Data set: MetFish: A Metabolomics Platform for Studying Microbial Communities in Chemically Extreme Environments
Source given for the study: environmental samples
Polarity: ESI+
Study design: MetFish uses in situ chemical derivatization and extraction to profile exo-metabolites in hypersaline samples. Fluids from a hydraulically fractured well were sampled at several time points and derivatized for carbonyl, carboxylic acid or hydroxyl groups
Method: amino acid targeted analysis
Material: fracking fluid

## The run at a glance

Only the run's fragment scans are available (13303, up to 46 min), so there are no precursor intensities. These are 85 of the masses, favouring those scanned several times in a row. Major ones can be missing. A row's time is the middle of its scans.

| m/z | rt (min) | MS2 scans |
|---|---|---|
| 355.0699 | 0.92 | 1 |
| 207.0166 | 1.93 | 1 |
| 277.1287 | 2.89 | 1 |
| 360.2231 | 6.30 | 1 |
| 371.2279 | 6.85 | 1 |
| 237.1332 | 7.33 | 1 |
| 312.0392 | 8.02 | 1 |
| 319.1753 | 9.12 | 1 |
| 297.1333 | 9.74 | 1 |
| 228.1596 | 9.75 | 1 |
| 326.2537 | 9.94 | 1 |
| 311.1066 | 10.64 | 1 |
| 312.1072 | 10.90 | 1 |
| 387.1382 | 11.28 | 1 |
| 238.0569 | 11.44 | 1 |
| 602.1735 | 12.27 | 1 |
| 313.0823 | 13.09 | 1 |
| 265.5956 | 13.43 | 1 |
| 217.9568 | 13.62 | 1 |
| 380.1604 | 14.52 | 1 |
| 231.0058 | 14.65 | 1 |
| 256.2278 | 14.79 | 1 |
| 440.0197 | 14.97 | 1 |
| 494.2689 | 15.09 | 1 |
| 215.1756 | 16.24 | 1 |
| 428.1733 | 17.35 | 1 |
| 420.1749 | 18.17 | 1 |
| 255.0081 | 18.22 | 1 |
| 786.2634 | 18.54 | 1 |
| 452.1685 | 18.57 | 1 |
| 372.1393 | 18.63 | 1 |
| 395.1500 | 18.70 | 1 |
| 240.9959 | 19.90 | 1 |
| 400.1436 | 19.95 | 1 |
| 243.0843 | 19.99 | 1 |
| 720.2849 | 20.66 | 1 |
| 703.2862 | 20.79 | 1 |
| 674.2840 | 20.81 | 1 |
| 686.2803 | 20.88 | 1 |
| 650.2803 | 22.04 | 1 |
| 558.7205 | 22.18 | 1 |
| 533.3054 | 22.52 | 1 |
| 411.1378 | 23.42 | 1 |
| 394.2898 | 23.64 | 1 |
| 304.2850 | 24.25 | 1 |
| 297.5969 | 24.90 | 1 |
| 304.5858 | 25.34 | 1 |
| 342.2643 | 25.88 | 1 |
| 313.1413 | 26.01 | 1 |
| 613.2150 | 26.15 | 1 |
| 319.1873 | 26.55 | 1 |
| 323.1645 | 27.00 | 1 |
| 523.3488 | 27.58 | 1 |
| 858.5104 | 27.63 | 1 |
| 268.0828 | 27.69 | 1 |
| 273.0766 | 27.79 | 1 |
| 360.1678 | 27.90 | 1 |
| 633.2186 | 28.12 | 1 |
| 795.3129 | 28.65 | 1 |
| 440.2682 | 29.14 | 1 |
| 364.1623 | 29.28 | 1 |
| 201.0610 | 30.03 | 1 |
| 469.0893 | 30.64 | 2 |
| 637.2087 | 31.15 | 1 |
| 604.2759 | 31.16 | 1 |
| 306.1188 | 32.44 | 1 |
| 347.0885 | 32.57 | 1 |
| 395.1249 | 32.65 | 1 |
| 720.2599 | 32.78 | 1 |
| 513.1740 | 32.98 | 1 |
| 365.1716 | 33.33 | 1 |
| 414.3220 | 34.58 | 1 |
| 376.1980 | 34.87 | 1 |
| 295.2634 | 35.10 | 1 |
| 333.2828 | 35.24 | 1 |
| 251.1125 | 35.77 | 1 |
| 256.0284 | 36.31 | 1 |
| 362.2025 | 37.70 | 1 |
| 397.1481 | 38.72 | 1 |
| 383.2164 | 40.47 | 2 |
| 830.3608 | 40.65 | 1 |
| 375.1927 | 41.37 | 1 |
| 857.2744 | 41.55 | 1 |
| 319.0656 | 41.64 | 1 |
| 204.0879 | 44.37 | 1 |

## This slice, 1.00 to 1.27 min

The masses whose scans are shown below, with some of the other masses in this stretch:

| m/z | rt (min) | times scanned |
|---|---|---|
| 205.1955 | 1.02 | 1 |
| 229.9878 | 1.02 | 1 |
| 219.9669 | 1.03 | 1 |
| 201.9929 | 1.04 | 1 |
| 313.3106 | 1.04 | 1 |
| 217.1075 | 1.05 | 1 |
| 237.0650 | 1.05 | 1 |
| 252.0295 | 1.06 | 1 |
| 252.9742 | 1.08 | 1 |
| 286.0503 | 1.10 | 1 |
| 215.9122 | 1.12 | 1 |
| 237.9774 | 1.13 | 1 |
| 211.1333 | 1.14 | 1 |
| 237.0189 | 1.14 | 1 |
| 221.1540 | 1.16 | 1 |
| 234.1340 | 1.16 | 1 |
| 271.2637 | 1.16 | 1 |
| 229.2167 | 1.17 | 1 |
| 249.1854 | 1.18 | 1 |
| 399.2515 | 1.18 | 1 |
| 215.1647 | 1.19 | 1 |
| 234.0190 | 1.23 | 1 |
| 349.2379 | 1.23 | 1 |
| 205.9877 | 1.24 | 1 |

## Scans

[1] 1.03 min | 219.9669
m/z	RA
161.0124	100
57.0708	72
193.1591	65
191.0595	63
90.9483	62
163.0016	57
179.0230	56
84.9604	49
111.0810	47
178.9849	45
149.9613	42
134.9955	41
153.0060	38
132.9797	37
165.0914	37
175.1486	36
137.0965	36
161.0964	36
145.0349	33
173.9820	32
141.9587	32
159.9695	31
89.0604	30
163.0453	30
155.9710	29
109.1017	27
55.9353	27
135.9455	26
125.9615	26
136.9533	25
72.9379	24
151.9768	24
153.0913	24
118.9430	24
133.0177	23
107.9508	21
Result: No confident formula. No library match.

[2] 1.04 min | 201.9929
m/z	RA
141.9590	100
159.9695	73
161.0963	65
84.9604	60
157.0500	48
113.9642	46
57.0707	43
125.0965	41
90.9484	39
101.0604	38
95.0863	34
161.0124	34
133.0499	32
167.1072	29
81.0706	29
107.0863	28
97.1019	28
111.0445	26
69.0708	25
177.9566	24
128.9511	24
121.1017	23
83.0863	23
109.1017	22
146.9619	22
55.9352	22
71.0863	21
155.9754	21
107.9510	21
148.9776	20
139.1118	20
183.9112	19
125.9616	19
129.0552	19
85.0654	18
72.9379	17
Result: Reads as iron adduct ion (FeC6H10O4+).

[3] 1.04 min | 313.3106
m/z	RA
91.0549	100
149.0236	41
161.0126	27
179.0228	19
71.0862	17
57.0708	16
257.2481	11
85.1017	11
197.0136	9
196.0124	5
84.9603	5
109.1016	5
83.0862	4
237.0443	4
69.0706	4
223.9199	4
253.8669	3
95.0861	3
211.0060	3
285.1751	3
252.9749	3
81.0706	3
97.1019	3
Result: C20H41O2+; most likely C20H40O2 as [M+H]+. No structure assigned.

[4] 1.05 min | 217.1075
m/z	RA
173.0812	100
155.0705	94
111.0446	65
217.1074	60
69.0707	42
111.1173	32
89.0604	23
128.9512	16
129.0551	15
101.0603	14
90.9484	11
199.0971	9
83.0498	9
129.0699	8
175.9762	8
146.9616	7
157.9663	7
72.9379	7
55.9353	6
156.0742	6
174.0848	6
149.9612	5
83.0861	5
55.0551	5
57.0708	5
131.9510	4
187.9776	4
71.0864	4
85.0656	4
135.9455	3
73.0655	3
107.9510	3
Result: Ion formula probably C10H17O5+.
Peaks: 55.0551 C4H7+ (loss of C6H10O5); 57.0708 C4H9+ (loss of C6H8O5); 69.0707 C5H9+ (loss of C5H8O5); 83.0498 C5H7O+ (loss of C5H10O4); 83.0861 C6H11+ (loss of C4H6O5); 89.0604 C4H9O2+ (loss of C6H8O3); 101.0603 C5H9O2+ (loss of C5H8O3); 111.0446 C6H7O2+ (loss of C4H10O3); 111.1173 C8H15+ (loss of C2H2O5); 129.0551 C6H9O3+ (loss of C4H8O2); 155.0705 C8H11O3+ (loss of C2H6O2); 173.0812 C8H13O4+ (loss of C2H4O); 199.0971 C10H15O4+ (loss of H2O); 217.1074 C10H17O5+ (precursor)

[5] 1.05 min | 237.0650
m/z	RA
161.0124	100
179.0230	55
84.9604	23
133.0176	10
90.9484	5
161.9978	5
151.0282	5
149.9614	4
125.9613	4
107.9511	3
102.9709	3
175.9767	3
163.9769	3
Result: Reads as calcium adduct ion (CaC7H17O6+).

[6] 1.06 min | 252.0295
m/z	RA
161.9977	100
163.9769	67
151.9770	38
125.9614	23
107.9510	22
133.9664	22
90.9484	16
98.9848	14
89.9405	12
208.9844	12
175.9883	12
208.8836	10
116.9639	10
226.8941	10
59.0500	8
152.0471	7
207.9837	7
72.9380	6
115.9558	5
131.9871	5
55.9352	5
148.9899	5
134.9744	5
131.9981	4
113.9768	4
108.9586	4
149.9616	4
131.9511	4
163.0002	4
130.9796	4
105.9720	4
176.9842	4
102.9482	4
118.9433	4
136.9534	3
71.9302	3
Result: Reads as inorganic or metal-containing ion.

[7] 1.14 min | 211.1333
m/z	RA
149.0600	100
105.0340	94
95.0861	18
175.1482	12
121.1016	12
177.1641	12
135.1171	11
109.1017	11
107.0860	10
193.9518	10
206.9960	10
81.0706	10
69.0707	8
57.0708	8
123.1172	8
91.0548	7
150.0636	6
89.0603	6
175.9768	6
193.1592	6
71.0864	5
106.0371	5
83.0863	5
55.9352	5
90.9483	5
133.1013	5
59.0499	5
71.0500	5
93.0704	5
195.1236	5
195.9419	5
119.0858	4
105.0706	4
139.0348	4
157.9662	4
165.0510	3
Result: The ion is C12H19O3+.
Peaks: 57.0708 C4H9+ (loss of C8H10O3); 59.0499 C3H7O+ (loss of C9H12O2); 69.0707 C5H9+ (loss of C7H10O3); 71.0500 C4H7O+ (loss of C8H12O2); 71.0864 C5H11+ (loss of C7H8O3); 81.0706 C6H9+ (loss of C6H10O3); 83.0863 C6H11+ (loss of C6H8O3); 91.0548 C7H7+ (loss of C5H12O3); 93.0704 C7H9+ (loss of C5H10O3); 95.0861 C7H11+ (loss of C5H8O3); 105.0340 C7H5O+; 105.0706 C8H9+ (loss of C4H10O3); 107.0860 C8H11+ (loss of C4H8O3); 109.1017 C8H13+ (loss of C4H6O3); 119.0858 C9H11+ (loss of C3H8O3); 121.1016 C9H13+ (loss of C3H6O3); 123.1172 C9H15+ (loss of C3H4O3); 133.1013 C10H13+ (loss of C2H6O3); 135.1171 C10H15+ (loss of C2H4O3); 149.0600 C9H9O2+

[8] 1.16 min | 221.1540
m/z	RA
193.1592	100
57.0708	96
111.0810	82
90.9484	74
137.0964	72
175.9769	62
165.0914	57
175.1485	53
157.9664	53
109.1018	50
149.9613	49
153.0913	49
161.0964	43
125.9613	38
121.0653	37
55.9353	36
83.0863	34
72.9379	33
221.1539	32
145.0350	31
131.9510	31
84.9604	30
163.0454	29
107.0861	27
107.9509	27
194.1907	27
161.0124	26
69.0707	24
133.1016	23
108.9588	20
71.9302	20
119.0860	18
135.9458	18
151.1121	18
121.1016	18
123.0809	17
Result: The ion is C14H21O2+.
Peaks: 57.0708 C4H9+ (loss of C10H12O2); 69.0707 C5H9+ (loss of C9H12O2); 83.0863 C6H11+ (loss of C8H10O2); 107.0861 C8H11+ (loss of C6H10O2); 109.1018 C8H13+ (loss of C6H8O2); 111.0810 C7H11O+ (loss of C7H10O); 119.0860 C9H11+ (loss of C5H10O2); 121.0653 C8H9O+ (loss of C6H12O); 121.1016 C9H13+ (loss of C5H8O2); 123.0809 C8H11O+ (loss of C6H10O); 133.1016 C10H13+ (loss of C4H8O2); 137.0964 C9H13O+ (loss of C5H8O); 151.1121 C10H15O+ (loss of C4H6O); 153.0913 C9H13O2+ (loss of C5H8); 161.0964 C11H13O+ (loss of C3H8O); 165.0914 C10H13O2+ (loss of C4H8); 175.1485 C13H19+ (loss of CH2O2); 193.1592 C13H21O+ (loss of CO); 221.1539 C14H21O2+ (precursor)

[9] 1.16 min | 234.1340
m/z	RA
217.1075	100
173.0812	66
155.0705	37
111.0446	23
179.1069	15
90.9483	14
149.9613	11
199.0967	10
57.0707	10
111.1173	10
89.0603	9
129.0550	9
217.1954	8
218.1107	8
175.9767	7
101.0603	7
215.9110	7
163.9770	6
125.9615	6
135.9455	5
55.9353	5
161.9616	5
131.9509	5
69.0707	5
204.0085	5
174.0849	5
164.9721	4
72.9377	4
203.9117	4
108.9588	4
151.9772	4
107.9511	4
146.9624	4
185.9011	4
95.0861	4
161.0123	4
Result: The ion is C10H20NO5+.
Peaks: 57.0707 C4H9+ (loss of C6H11NO5); 69.0707 C5H9+ (loss of C5H11NO5); 89.0603 C4H9O2+ (loss of C6H11NO3); 101.0603 C5H9O2+ (loss of C5H11NO3); 111.0446 C6H7O2+; 111.1173 C8H15+ (loss of C2H5NO5); 129.0550 C6H9O3+ (loss of C4H11NO2); 155.0705 C8H11O3+; 173.0812 C8H13O4+ (loss of C2H7NO); 199.0967 C10H15O4+ (loss of H2O + NH3); 217.1075 C10H17O5+ (loss of NH3)

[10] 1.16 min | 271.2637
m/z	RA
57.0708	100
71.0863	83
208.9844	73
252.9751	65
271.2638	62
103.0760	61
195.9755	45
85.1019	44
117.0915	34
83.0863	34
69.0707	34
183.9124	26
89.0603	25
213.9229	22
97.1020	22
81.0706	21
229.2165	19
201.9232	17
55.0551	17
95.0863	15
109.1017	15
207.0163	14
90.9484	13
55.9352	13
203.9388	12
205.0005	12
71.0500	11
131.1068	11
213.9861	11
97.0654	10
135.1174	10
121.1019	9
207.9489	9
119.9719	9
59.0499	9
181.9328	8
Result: C17H35O2+; most likely C17H34O2 as [M+H]+. No structure assigned. Class: Fatty Acyls.
Chance of each structure for C17H34O2 [M+H]+: Methyl hexadecanoate, CCCCCCCCCCCCCCCC(=O)OC, p=0.36; something else, p=0.64
Peaks: 55.0551 C4H7+; 57.0708 C4H9+; 59.0499 C3H7O+; 69.0707 C5H9+; 71.0500 C4H7O+; 71.0863 C5H11+; 81.0706 C6H9+; 83.0863 C6H11+ (loss of C11H24O2); 85.1019 C6H13+ (loss of C11H22O2); 95.0863 C7H11+; 97.0654 C6H9O+; 97.1020 C7H13+ (loss of C10H22O2); 103.0760 C5H11O2+ (loss of C12H24); 109.1017 C8H13+; 117.0915 C6H13O2+ (loss of C11H22); 121.1019 C9H13+; 131.1068 C7H15O2+ (loss of C10H20); 135.1174 C10H15+; 229.2165 C14H29O2+ (loss of C3H6); 271.2638 C17H35O2+ (precursor)

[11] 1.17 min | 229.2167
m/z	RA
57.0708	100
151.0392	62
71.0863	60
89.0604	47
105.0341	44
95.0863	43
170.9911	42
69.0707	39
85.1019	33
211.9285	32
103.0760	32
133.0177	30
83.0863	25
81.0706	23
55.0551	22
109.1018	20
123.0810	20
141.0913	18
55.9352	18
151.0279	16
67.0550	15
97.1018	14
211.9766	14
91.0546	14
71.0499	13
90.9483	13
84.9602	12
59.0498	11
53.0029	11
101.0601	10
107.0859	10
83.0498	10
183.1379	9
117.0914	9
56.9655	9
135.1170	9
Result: C14H29O2+; most likely C14H28O2 as [M+H]+. No structure assigned.
Peaks: 55.0551 C4H7+ (loss of C10H22O2); 57.0708 C4H9+ (loss of C10H20O2); 59.0498 C3H7O+ (loss of C11H22O); 67.0550 C5H7+; 69.0707 C5H9+ (loss of C9H20O2); 71.0499 C4H7O+ (loss of C10H22O); 71.0863 C5H11+ (loss of C9H18O2); 81.0706 C6H9+; 83.0498 C5H7O+; 83.0863 C6H11+ (loss of C8H18O2); 85.1019 C6H13+ (loss of C8H16O2); 95.0863 C7H11+; 97.1018 C7H13+ (loss of C7H16O2); 101.0601 C5H9O2+ (loss of C9H20); 103.0760 C5H11O2+ (loss of C9H18); 107.0859 C8H11+; 109.1018 C8H13+; 117.0914 C6H13O2+ (loss of C8H16)

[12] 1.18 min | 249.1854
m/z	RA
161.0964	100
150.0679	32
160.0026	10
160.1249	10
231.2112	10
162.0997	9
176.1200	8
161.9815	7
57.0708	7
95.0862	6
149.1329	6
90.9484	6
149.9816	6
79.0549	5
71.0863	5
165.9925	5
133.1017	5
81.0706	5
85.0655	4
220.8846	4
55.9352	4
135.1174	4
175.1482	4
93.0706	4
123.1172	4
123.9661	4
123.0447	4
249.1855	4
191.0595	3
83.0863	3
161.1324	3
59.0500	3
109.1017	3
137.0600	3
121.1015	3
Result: C16H25O2+; most likely C16H24O2 as [M+H]+. No structure assigned.
Peaks: 57.0708 C4H9+ (loss of C12H16O2); 71.0863 C5H11+ (loss of C11H14O2); 79.0549 C6H7+ (loss of C10H18O2); 81.0706 C6H9+ (loss of C10H16O2); 85.0655 C5H9O+ (loss of C11H16O); 95.0862 C7H11+ (loss of C9H14O2); 133.1017 C10H13+ (loss of C6H12O2); 149.1329 C11H17+ (loss of C5H8O2); 150.0679 C9H10O2+•; 160.1249 C12H16+•; 161.0964 C11H13O+ (loss of C5H12O); 249.1855 C16H25O2+ (precursor)

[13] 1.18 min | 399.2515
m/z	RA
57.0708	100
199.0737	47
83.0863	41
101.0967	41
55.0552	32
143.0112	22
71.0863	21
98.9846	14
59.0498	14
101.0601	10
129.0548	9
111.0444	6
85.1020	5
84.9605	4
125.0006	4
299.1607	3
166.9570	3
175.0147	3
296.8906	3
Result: C18H39O7P, seen as [M+H]+. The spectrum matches Tri(butoxyethyl)phosphate, CCCCOCCOP(=O)(OCCOCCCC)OCCOCCCC (MSI level 2). Isomers are not excluded. Belongs to Organic acids and derivatives > Organic phosphoric acids and derivatives.
Peaks: 55.0552 C4H7+; 57.0708 C4H9+; 59.0498 C3H7O+; 83.0863 C6H11+; 98.9846 H4O4P+; 101.0967 C6H13O+; 125.0006 C2H6O4P+; 143.0112 C2H8O5P+; 199.0737 C6H16O5P+

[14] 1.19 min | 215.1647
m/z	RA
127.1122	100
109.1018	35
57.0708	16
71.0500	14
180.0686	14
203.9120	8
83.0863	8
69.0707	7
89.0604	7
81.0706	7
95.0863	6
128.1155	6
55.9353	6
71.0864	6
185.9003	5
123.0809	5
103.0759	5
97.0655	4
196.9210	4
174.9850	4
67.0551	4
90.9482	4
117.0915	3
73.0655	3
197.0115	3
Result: C12H23O3+; most likely C12H22O3 as [M+H]+. No structure assigned.
Peaks: 57.0708 C4H9+ (loss of C8H14O3); 67.0551 C5H7+ (loss of C7H16O3); 69.0707 C5H9+ (loss of C7H14O3); 71.0500 C4H7O+ (loss of C8H16O2); 71.0864 C5H11+ (loss of C7H12O3); 81.0706 C6H9+ (loss of C6H14O3); 83.0863 C6H11+ (loss of C6H12O3); 95.0863 C7H11+ (loss of C5H12O3); 97.0655 C6H9O+ (loss of C6H14O2); 103.0759 C5H11O2+ (loss of C7H12O); 109.1018 C8H13+ (loss of C4H10O3); 127.1122 C8H15O+ (loss of C4H8O2)

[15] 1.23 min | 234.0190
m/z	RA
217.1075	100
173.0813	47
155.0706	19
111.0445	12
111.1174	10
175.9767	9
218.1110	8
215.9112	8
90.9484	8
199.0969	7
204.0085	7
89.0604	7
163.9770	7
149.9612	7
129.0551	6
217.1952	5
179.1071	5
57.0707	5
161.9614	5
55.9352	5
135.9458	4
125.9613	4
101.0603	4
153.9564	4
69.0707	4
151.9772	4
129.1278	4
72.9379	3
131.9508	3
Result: No confident formula. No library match.

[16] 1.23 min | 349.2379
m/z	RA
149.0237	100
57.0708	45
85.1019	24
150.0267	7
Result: [M+H]+ of C21H32O4; a weak lead is 2-O-(8-methylnonyl) 1-O-propyl benzene-1,2-dicarboxylate, CCCOC(=O)c1ccccc1C(=O)OCCCCCCCC(C)C or something close to it. Class: Benzene and substituted derivatives.
Peaks: 57.0708 C4H9+; 85.1019 C6H13+; 149.0237 C8H5O3+

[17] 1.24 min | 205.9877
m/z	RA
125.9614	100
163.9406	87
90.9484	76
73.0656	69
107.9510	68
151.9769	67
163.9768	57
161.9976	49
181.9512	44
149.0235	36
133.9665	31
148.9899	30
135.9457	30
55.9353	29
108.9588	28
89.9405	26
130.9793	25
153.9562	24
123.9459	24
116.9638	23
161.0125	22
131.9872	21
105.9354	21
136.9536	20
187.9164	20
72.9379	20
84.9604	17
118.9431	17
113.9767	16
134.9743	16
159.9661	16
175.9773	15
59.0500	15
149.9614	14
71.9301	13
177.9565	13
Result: Reads as inorganic or metal-containing ion.

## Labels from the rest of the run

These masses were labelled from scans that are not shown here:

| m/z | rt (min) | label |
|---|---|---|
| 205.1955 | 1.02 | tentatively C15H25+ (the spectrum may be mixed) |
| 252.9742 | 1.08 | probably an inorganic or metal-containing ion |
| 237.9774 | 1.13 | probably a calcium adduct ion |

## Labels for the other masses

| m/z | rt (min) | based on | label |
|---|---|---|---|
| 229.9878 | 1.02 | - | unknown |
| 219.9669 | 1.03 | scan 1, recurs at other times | unknown (perhaps background, or a peak's tail) |
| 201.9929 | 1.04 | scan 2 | probably an iron adduct ion |
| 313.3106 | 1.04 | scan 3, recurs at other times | probably C20H40O2 [M+H]+ (perhaps background, or a peak's tail) |
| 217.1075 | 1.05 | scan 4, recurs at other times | tentatively C10H17O5+ (perhaps background, or a peak's tail) |
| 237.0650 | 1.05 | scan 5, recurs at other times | probably a calcium adduct ion (perhaps background, or a peak's tail) |
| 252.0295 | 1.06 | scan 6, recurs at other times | probably an inorganic or metal-containing ion (perhaps background, or a peak's tail) |
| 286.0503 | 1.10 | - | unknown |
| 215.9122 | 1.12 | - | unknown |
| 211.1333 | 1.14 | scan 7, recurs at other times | C12H19O3+ (perhaps background, or a peak's tail) |
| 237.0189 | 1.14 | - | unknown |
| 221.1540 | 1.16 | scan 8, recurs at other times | C14H21O2+ (perhaps background, or a peak's tail) |
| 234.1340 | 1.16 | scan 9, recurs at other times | C10H20NO5+ (perhaps background, or a peak's tail) |
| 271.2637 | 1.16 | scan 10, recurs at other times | probably C17H34O2 [M+H]+ (perhaps background, or a peak's tail) |
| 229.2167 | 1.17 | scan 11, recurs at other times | probably C14H28O2 [M+H]+ (perhaps background, or a peak's tail) |
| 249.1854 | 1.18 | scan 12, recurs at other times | probably C16H24O2 [M+H]+ (perhaps background, or a peak's tail) |
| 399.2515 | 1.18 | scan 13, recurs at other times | putatively Tri(butoxyethyl)phosphate, C18H39O7P [M+H]+, usually a lab contaminant (perhaps background, or a peak's tail) |
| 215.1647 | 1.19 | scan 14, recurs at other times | probably C12H22O3 [M+H]+ (perhaps background, or a peak's tail) |
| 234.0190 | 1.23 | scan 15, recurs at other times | unknown (perhaps background, or a peak's tail) |
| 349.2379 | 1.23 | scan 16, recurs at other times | tentatively 2-O-(8-methylnonyl) 1-O-propyl benzene-1,2-dicarboxylate or an isomer, C21H32O4 [M+H]+, usually a lab contaminant (perhaps background, or a peak's tail) |
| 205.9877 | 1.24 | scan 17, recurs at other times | probably an inorganic or metal-containing ion (perhaps background, or a peak's tail) |